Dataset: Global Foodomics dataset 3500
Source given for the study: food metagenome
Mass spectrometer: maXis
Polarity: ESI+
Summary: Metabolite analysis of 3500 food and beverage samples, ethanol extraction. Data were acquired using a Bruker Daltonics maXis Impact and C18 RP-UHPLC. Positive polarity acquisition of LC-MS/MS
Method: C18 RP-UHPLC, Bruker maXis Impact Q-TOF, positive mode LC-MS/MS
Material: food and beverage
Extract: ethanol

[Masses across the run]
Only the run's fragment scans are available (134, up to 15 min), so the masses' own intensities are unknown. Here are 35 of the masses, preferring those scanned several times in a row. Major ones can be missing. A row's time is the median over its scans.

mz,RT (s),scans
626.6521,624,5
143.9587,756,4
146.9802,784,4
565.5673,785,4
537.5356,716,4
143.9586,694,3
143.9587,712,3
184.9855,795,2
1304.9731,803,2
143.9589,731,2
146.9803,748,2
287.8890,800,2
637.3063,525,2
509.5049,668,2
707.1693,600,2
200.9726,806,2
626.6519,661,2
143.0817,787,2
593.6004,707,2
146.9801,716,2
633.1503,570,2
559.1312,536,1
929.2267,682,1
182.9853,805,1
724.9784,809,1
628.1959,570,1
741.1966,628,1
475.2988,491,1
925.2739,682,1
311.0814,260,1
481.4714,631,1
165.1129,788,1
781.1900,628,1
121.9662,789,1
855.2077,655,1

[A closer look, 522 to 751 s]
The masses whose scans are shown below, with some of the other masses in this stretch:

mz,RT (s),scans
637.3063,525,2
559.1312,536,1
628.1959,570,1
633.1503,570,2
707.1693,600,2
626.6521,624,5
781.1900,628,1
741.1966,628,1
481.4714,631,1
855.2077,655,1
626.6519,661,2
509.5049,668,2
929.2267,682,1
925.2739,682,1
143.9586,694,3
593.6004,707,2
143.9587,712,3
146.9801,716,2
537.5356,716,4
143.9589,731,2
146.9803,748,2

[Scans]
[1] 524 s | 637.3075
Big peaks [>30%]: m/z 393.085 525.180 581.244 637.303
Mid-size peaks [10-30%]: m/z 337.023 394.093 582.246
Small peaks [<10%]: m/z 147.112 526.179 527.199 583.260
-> Best ion formula, uncertain: C33H51O8P2+. Confidence 0.58.
Candidates for C33H50O8P2 [M+H]+, with the chance of each:
- CC(C)(C)c1ccc(OP2(=O)OCC3(CO2)COP(=O)(Oc2ccc(C(C)(C)C)cc2C(C)(C)C)OC3)c(C(C)(C)C)c1, p=47%
- other, p=53%
Fragment ions:
- 337.023 C11H15O8P2+
- 393.085 C15H23O8P2+
- 394.093 C15H24O8P2+•
- 525.180 C25H35O8P2+
- 527.199 C25H37O8P2+
- 581.244 C29H43O8P2+
- 583.260 C29H45O8P2+
- 637.303 C33H51O8P2+ precursor

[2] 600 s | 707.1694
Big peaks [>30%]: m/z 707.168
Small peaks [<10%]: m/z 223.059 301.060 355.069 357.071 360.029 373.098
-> Reads as siloxane background ion. This scan alone may not settle the call. Confidence 0.93.

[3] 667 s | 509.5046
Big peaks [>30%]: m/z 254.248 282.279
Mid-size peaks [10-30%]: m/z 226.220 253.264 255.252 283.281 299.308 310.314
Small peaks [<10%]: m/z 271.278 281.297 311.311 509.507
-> Likely formula C32H64N2O2 ([M+H]+, ion C32H65N2O2+). This scan alone may not settle the call. Confidence 0.86.
Fragment ions:
- 253.264 C16H33N2+
- 254.248 C16H32NO+
- 282.279 C18H36NO+
- 509.507 C32H65N2O2+ precursor

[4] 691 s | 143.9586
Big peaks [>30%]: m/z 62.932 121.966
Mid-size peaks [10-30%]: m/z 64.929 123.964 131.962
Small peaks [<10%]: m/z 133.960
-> Reads as inorganic or metal-containing ion. Confidence 0.80.

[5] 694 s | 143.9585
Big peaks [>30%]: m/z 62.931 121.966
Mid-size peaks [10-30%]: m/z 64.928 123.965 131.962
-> Reads as inorganic or metal-containing ion. Confidence 0.80.

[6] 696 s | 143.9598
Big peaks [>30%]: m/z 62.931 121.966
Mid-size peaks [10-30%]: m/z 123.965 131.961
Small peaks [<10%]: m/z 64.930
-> Reads as inorganic or metal-containing ion. Confidence 0.80.

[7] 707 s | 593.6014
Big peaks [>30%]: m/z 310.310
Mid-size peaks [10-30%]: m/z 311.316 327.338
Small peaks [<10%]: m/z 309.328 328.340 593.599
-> [M+H]+ of C38H76N2O2; probably CCCCCCCCCCCCCCCCCC(=O)NCCNC(=O)CCCCCCCCCCCCCCCCC or a near isomer. Confidence 0.75. Class: Fatty Acyls.
Fragment ions:
- 309.328 C20H41N2+
- 310.310 C20H40NO+
- 327.338 C20H43N2O+
- 593.599 C38H77N2O2+ precursor

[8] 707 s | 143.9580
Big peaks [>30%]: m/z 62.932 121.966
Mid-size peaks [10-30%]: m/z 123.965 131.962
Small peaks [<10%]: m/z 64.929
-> Reads as inorganic or metal-containing ion. Confidence 0.80.

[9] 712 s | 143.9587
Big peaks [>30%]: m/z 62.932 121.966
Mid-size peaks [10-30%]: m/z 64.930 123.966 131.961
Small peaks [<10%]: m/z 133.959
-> Reads as inorganic or metal-containing ion. Confidence 0.80.

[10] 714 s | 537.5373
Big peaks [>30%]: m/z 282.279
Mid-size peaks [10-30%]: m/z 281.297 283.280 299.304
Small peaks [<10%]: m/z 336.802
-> [M+H]+ of C34H68N2O2; a weak lead is N-[2-(hexadecanoylamino)ethyl]hexadecanamide, CCCCCCCCCCCCCCCC(=O)NCCNC(=O)CCCCCCCCCCCCCCC or something close to it. This scan alone may not settle the call. Confidence 0.61.
Fragment ions:
- 282.279 C18H36NO+

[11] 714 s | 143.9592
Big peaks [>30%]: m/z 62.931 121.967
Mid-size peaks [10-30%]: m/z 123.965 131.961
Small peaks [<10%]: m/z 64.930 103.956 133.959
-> Reads as inorganic or metal-containing ion. Confidence 0.80.

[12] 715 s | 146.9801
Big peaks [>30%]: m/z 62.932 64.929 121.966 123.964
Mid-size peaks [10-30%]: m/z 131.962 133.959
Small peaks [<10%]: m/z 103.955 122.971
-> Reads as inorganic or metal-containing ion. Confidence 0.80.

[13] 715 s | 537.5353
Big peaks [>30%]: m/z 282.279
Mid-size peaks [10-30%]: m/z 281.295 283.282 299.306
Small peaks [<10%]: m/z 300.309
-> [M+H]+ of C34H68N2O2; a weak lead is N-[2-(hexadecanoylamino)ethyl]hexadecanamide, CCCCCCCCCCCCCCCC(=O)NCCNC(=O)CCCCCCCCCCCCCCC or something close to it. Confidence 0.68. Class: Fatty Acyls.
Fragment ions:
- 281.295 C18H37N2+
- 282.279 C18H36NO+
- 299.306 C18H39N2O+

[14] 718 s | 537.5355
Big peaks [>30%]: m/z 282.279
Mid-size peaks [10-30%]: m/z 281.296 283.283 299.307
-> [M+H]+ of C34H68N2O2; a weak lead is N-[2-(hexadecanoylamino)ethyl]hexadecanamide, CCCCCCCCCCCCCCCC(=O)NCCNC(=O)CCCCCCCCCCCCCCC or something close to it. Confidence 0.68. Class: Fatty Acyls.
Fragment ions:
- 281.296 C18H37N2+
- 282.279 C18H36NO+
- 299.307 C18H39N2O+

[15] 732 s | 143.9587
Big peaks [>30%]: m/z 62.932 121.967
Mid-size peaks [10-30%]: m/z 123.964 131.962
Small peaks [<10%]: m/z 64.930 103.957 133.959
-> Reads as inorganic or metal-containing ion. Confidence 0.80.

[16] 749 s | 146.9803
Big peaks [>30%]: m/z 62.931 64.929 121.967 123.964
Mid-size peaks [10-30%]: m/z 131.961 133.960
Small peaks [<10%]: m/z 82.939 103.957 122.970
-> Reads as inorganic or metal-containing ion. Confidence 0.80.

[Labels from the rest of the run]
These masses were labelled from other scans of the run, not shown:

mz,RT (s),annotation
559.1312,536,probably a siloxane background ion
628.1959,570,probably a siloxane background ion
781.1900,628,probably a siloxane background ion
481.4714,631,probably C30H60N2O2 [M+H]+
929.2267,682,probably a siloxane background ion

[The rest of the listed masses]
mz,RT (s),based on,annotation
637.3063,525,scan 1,tentatively C33H51O8P2+
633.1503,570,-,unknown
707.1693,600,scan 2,probably a siloxane background ion
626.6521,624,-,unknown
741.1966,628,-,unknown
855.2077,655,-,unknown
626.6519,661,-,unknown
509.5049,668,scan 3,probably C32H64N2O2 [M+H]+
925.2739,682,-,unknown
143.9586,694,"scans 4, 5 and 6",probably an inorganic or metal-containing ion
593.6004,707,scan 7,"likely CCCCCCCCCCCCCCCCCC(=O)NCCNC(=O)CCCCCCCCCCCCCCCCC or an isomer, C38H76N2O2 [M+H]+, usually a lab contaminant"
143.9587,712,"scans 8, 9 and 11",probably an inorganic or metal-containing ion
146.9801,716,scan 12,probably an inorganic or metal-containing ion
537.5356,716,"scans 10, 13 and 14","tentatively N-[2-(hexadecanoylamino)ethyl]hexadecanamide or an isomer, C34H68N2O2 [M+H]+, usually a lab contaminant"
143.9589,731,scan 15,probably an inorganic or metal-containing ion
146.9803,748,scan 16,probably an inorganic or metal-containing ion